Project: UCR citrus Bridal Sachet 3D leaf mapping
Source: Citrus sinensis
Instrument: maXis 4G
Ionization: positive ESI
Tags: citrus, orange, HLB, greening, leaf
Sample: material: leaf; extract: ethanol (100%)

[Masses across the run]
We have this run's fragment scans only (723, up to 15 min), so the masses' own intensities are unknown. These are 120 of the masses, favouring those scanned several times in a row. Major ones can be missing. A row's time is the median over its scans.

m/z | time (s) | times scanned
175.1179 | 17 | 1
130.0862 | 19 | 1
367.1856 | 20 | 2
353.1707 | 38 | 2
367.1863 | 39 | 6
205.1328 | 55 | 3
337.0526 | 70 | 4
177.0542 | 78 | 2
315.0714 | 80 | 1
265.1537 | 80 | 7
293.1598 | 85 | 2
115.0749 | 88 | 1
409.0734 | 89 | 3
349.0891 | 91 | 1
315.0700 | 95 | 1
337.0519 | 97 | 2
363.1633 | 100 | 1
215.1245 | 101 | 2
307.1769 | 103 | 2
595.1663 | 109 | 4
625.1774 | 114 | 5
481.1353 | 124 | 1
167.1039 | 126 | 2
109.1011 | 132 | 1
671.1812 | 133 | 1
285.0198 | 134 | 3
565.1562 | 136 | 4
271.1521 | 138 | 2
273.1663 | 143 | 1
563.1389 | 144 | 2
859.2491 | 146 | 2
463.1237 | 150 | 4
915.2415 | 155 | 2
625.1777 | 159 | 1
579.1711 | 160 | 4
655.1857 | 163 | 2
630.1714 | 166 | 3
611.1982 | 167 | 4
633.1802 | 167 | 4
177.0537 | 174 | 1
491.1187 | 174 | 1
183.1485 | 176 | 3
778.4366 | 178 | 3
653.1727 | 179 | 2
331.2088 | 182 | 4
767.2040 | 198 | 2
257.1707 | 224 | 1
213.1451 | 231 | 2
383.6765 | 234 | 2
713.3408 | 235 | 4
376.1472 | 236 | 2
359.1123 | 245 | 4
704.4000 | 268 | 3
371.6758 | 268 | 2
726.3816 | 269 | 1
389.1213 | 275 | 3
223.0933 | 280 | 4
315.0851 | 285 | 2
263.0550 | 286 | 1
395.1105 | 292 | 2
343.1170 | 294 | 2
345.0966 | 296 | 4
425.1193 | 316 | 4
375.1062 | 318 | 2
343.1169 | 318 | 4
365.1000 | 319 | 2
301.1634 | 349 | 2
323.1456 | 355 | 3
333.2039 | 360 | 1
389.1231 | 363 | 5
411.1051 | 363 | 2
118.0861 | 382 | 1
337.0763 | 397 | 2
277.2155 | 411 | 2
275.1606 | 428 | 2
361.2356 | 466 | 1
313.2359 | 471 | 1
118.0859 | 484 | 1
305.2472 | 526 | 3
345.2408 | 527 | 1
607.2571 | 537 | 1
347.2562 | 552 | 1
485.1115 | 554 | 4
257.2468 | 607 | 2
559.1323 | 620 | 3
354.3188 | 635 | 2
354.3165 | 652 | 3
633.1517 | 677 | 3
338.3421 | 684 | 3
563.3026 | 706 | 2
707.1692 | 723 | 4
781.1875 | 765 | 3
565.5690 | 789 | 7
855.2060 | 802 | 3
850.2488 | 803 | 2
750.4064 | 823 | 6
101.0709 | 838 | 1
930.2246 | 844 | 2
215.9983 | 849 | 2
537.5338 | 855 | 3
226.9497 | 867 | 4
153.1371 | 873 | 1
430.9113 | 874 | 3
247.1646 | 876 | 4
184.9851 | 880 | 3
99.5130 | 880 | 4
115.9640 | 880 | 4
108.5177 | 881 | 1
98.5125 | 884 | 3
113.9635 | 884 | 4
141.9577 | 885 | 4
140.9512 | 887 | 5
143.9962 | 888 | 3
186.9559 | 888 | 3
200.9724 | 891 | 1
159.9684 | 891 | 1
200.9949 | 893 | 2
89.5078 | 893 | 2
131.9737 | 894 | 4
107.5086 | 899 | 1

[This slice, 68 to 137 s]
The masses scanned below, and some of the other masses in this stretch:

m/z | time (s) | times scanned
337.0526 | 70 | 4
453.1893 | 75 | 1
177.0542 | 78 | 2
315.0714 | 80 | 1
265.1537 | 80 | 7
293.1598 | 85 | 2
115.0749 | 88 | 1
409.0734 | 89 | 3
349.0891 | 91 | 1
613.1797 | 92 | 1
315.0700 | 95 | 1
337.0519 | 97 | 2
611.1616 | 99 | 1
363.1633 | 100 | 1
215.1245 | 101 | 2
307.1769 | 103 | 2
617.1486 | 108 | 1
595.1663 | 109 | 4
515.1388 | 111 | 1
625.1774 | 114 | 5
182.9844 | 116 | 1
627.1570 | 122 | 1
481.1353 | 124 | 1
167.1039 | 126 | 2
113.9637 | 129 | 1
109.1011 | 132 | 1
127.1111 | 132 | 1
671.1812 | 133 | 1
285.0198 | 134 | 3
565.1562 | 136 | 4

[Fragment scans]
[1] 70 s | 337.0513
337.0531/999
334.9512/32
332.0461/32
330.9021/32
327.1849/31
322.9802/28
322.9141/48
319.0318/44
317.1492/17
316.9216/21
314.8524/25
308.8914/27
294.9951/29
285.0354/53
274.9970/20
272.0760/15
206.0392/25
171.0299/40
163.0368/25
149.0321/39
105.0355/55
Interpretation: Ion formula C13H14NaO9+; adduct and structure open. Another ion of the same compound would help confirm this.

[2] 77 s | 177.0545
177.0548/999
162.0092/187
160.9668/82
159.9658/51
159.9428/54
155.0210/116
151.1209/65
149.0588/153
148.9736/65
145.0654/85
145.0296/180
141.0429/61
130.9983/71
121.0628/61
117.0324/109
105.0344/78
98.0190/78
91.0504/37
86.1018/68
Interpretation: Likely formula C10H8O3 ([M+H]+, ion C10H9O3+).

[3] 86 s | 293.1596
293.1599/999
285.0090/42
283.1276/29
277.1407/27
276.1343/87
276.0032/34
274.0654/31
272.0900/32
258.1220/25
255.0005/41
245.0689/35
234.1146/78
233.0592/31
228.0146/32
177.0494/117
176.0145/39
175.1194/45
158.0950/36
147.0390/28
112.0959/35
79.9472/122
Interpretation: Ion formula C14H21N4O3+; adduct and structure open. A better scan would help confirm this.

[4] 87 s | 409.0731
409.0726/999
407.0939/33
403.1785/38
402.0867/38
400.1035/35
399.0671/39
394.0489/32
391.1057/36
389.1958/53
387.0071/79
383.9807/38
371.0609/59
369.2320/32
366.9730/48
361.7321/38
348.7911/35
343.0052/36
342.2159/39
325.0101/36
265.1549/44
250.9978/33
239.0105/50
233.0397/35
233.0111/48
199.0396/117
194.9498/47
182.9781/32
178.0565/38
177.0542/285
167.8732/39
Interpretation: Ion formula C16H18NaO11+; adduct and structure open. A better scan would help confirm this.

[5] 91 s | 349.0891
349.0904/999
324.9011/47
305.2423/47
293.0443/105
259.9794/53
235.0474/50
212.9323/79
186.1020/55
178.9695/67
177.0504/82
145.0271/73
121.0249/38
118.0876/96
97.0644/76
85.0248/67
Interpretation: Ion formula C15H18NaO8+; adduct and structure open. Another ion of the same compound would help confirm this.

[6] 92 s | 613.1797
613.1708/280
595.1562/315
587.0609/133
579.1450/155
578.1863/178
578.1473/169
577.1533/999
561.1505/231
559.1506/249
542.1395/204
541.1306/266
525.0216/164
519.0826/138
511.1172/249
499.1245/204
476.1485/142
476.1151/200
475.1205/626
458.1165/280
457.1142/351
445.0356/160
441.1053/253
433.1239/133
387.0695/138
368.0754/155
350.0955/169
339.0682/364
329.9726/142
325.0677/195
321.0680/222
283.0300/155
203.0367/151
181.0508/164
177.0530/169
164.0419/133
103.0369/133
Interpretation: Ion formula probably C27H33O16+. A better scan would help confirm this.
Peak formulas, by exact mass: 177.0530 C10H9O3+ | 283.0300 C8H11O11+ | 325.0677 C18H13O6+ | 339.0682 C15H15O9+ | 387.0695 C19H15O9+ | 433.1239 C25H21O7+ | 441.1053 C19H21O12+ | 457.1142 C16H25O15+ | 475.1205 C23H23O11+ | 511.1172 C26H23O11+ | 541.1306 C27H25O12+ | 577.1533 C27H29O14+ | 613.1708 C27H33O16+ precursor
Candidates for C27H32O16 [M+H]+, with the chance of each: O=C(CC(=O)c1c(O)c(C2OC(CO)C(O)C(O)C2O)c(O)c(C2OC(CO)C(O)C(O)C2O)c1O)c1ccc(O)cc1 (0.32) | none of these (0.68)

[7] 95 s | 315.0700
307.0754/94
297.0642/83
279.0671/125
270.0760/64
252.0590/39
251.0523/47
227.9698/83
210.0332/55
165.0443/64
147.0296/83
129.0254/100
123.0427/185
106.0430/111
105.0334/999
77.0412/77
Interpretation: [M+H]+ of C13H14O9; best candidate, uncertain: 2-benzoyloxy-3,4,5-trihydroxyhexanedioic acid, O=C(OC(C(=O)O)C(O)C(O)C(O)C(=O)O)c1ccccc1. A better scan would help confirm this.
Peak formulas, by exact mass: 105.0334 C7H5O+ | 123.0427 C7H7O2+ | 147.0296 C5H7O5+ | 251.0523 C12H11O6+
Candidates for C13H14O9 [M+H]+, with the chance of each: 2-benzoyloxy-3,4,5-trihydroxyhexanedioic acid, O=C(OC(C(=O)O)C(O)C(O)C(O)C(=O)O)c1ccccc1 (0.59) | none of these (0.41)

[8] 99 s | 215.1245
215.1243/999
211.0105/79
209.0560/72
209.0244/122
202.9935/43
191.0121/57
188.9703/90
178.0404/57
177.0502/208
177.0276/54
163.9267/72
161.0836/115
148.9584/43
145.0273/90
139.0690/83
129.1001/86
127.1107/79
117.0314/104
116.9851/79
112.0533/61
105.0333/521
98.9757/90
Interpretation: Ion formula C9H20NaO4+; adduct and structure open. Another ion of the same compound would help confirm this.

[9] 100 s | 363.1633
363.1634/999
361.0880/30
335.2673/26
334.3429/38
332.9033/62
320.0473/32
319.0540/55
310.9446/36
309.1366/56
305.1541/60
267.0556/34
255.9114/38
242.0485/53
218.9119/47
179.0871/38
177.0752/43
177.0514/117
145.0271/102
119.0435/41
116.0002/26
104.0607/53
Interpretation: Ion formula probably C15H24N4NaO5+. Another ion of the same compound would help confirm this.

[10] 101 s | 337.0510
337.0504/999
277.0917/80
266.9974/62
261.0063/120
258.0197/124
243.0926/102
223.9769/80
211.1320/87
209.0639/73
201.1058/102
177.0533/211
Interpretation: Comes out with scan 7, and the two masses fit one molecule, C13H14O9, as [M+H]+ there and [M+Na]+ here. So this ion is probably C13H14NaO9+.

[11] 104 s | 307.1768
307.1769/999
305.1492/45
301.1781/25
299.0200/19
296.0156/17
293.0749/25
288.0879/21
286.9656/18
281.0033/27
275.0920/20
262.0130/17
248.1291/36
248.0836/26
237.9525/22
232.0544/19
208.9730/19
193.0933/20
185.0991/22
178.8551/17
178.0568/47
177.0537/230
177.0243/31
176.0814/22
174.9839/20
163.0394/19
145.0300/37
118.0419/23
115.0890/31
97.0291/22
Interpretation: Tentatively Feruloyl agmatine, COc1cc(C=CC(=O)NCCCCNC(=N)N)ccc1O or a related isomer (C15H22N4O3, [M+H]+).

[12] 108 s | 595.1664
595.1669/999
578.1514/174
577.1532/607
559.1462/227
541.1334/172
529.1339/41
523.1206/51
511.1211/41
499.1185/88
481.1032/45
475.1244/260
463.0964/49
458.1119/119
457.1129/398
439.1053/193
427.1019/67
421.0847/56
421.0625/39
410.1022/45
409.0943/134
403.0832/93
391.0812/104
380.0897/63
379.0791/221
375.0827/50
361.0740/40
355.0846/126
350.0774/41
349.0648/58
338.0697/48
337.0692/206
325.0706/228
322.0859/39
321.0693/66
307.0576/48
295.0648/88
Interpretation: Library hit: Vicenin 2; C27H30O15; [M+H]+; O=c1cc(-c2ccc(O)cc2)oc2c(C3OC(CO)C(O)C(O)C3O)c(O)c(C3OC(CO)C(O)C(O)C3O)c(O)c12. Belongs to Flavonoids.
Peak formulas, by exact mass: 295.0648 C10H15O10+ | 307.0576 C18H11O5+ | 325.0706 C18H13O6+ | 337.0692 C19H13O6+ | 355.0846 C12H19O12+ | 361.0740 C14H17O11+ | 403.0832 C16H19O12+ | 409.0943 C15H21O13+ | 427.1019 C22H19O9+ | 439.1053 C16H23O14+ | 475.1244 C23H23O11+ | 499.1185 C25H23O11+ | 511.1211 C26H23O11+ | 523.1206 C27H23O11+ | 529.1339 C26H25O12+ | 541.1334 C27H25O12+ | 559.1462 C27H27O13+ | 577.1532 C27H29O14+ | 595.1669 C27H31O15+ precursor

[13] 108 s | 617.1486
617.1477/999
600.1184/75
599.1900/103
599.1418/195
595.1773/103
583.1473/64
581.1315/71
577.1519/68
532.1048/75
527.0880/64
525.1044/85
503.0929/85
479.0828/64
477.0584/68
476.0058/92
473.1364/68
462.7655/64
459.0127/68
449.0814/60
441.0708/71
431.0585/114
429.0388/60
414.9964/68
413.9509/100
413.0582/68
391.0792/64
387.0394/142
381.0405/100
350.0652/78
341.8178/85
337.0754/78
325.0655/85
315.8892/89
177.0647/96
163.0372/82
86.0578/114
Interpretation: Elutes with scan 12, and together they fit one molecule, C27H30O15, as [M+H]+ there and [M+Na]+ here. So this ion is probably C27H30NaO15+.
Peak formulas, by exact mass: 391.0792 C20H16NaO7+ | 413.0582 C13H17O15+ | 429.0388 C18H14NaO11+ | 459.0127 C18H12NaO13+ | 473.1364 C22H26NaO10+ | 477.0584 C19H18NaO13+ | 479.0828 C21H19O13+ | 525.1044 C26H21O12+ | 617.1477 C27H30NaO15+ precursor
Candidates for C27H30O15 [M+Na]+, with the chance of each: Vicenin 2, O=c1cc(-c2ccc(O)cc2)oc2c(C3OC(CO)C(O)C(O)C3O)c(O)c(C3OC(CO)C(O)C(O)C3O)c(O)c12 (0.25) | O=c1c(-c2ccc(O)cc2)coc2c(C3OC(CO)C(O)C(O)C3O)c(O)c(C3OC(CO)C(O)C(O)C3O)c(O)c12 (0.04) | none of these (0.71)

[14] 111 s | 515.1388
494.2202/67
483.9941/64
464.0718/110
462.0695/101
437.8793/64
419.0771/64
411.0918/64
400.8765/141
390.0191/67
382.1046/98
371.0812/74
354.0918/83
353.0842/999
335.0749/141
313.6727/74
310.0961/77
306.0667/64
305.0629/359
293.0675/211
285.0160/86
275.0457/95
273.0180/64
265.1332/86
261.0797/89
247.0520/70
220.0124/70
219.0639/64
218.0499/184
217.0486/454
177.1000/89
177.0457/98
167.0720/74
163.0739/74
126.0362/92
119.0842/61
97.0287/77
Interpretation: Ion formula C22H27O14+; adduct and structure open. A better scan would help confirm this.
Peak formulas, by exact mass: 97.0287 C5H5O2+ | 119.0842 C9H11+ | 163.0739 C10H11O2+ | 217.0486 C12H9O4+ | 219.0639 C12H11O4+ | 261.0797 C7H17O10+ | 293.0675 C7H17O12+ | 305.0629 C15H13O7+ | 335.0749 C16H15O8+ | 353.0842 C16H17O9+ | 371.0812 C12H19O13+ | 411.0918 C18H19O11+ | 419.0771 C16H19O13+

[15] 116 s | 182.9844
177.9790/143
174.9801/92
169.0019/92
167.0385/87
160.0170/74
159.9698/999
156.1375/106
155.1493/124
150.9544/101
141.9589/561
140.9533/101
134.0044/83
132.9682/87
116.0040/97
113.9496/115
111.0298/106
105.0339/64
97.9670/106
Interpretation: Likely inorganic or metal-containing ion. A better scan would help confirm this.

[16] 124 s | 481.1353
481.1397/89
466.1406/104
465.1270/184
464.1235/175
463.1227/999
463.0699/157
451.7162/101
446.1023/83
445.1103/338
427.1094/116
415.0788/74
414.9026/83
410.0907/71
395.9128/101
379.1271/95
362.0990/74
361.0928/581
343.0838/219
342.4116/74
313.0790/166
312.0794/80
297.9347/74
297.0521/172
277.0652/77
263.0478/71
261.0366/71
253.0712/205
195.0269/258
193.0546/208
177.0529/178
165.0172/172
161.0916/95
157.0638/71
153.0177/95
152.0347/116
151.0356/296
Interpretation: Ion formula probably C22H25O12+. Another ion of the same compound would help confirm this.
Peak formulas, by exact mass: 153.0177 C7H5O4+ | 157.0638 C11H9O+ | 165.0172 C8H5O4+ | 177.0529 C10H9O3+ | 195.0269 C9H7O5+ | 253.0712 C12H13O6+ | 261.0366 C13H9O6+ | 343.0838 C11H19O12+ | 361.0928 C18H17O8+ | 445.1103 C22H21O10+ | 463.1227 C22H23O11+

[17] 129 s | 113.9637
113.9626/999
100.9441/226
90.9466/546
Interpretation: Likely inorganic or metal-containing ion. A better scan would help confirm this.

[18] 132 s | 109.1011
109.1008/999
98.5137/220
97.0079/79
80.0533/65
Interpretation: Ion formula C8H13+; adduct and structure open. A better scan would help confirm this.

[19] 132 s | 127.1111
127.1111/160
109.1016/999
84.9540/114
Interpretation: Likely formula C8H14O ([M+H]+, ion C8H15O+).
Peak formulas, by exact mass: 109.1016 C8H13+ | 127.1111 C8H15O+ precursor

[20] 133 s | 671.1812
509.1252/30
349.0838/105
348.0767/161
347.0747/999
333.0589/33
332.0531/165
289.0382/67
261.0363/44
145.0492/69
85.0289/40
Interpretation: Likely formula C29H34O18 ([M+H]+, ion C29H35O18+). Class: Flavonoids.
Peak formulas, by exact mass: 85.0289 C4H5O2+ | 145.0492 C6H9O4+ | 261.0363 C13H9O6+ | 289.0382 C7H13O12+ | 347.0747 C17H15O8+ | 349.0838 C24H13O3+
Candidates for C29H34O18 [M+H]+, with the chance of each: COc1cc(-c2oc3cc(O)c(OC)c(O)c3c(=O)c2OC2OC(COC3OC(CO)C(O)C(O)C3O)C(O)C(O)C2O)ccc1O (0.08) | Limocitrin 3-O-sophoroside, COc1cc(-c2oc3c(OC)c(O)cc(O)c3c(=O)c2OC2OC(CO)C(O)C(O)C2OC2OC(CO)C(O)C(O)C2O)ccc1O (0.03) | COc1cc(-c2oc3c(OC)c(O)cc(O)c3c(=O)c2OC2OC(COC3OC(CO)C(O)C(O)C3O)C(O)C(O)C2O)ccc1O (in silico) (0.03) | none of these (0.86)

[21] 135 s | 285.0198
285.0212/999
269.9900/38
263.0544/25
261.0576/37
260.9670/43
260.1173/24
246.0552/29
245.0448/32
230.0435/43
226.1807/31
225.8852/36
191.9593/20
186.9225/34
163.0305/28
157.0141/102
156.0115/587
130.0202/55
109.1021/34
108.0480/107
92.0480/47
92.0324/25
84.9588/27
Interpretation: [M+H]+ of C10H9ClN4O2S; best candidate, uncertain: Sulfaclozine, Nc1ccc(S(=O)(=O)Nc2cncc(Cl)n2)cc1. Class: Benzene and substituted derivatives. A better scan would help confirm this.
Peak formulas, by exact mass: 92.0480 C6H6N+ | 156.0115 C6H6NO2S+ | 163.0305 C8H7N2S+ | 285.0212 C10H10ClN4O2S+ precursor
Candidates for C10H9ClN4O2S [M+H]+, with the chance of each: Sulfaclozine, Nc1ccc(S(=O)(=O)Nc2cncc(Cl)n2)cc1 (0.53) | Sulfachloropyridazine, Nc1ccc(S(=O)(=O)Nc2ccc(Cl)nn2)cc1 (0.29) | sulfachlorpyrazine, Nc1ccc(S(=O)(=O)Nc2cnc(Cl)cn2)cc1 (0.04) | none of these (0.14)

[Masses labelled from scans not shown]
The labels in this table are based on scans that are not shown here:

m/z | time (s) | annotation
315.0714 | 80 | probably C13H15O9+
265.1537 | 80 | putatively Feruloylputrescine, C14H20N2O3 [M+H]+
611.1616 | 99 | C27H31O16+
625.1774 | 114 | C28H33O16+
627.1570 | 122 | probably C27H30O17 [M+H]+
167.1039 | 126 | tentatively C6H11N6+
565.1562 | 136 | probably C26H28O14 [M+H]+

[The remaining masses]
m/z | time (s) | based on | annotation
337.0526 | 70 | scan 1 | probably C13H14NaO9+
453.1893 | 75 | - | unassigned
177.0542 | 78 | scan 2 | probably C10H8O3 [M+H]+
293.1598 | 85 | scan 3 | probably C14H21N4O3+
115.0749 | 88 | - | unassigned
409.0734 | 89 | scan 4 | probably C16H18NaO11+
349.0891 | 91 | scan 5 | probably C15H18NaO8+
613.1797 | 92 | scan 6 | tentatively C27H33O16+
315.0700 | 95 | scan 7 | tentatively 2-benzoyloxy-3,4,5-trihydroxyhexanedioic acid, C13H14O9 [M+H]+
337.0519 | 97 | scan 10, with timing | probably [M+Na]+ of the molecule that gives 315.0700 (C13H14O9)
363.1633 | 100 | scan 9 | tentatively C15H24N4NaO5+
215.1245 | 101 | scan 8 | probably C9H20NaO4+
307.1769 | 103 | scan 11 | tentatively Feruloyl agmatine or an isomer, C15H22N4O3 [M+H]+
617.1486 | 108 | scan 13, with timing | probably [M+Na]+ of the molecule that gives 595.1663 (putatively Vicenin 2)
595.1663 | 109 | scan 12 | putatively Vicenin 2, C27H30O15 [M+H]+
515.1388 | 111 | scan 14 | probably C22H27O14+
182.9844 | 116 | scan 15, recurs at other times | probably an inorganic or metal-containing ion (perhaps background, or a peak's tail)
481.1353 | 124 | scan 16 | tentatively C22H25O12+
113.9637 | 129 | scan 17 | probably an inorganic or metal-containing ion
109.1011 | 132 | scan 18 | probably C8H13+
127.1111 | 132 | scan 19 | probably C8H14O [M+H]+
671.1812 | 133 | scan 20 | probably C29H34O18 [M+H]+
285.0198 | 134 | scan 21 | tentatively Sulfaclozine, C10H9ClN4O2S [M+H]+, often an added standard

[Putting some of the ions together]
- At 95 s, 2 masses probably come from one molecule, tentatively 2-benzoyloxy-3,4,5-trihydroxyhexanedioic acid (C13H14O9): 315.0700 [M+H]+ and 337.0519 [M+Na]+.
- At 109 s, 2 masses probably come from one molecule, putatively Vicenin 2 (C27H30O15): 595.1663 [M+H]+ and 617.1486 [M+Na]+.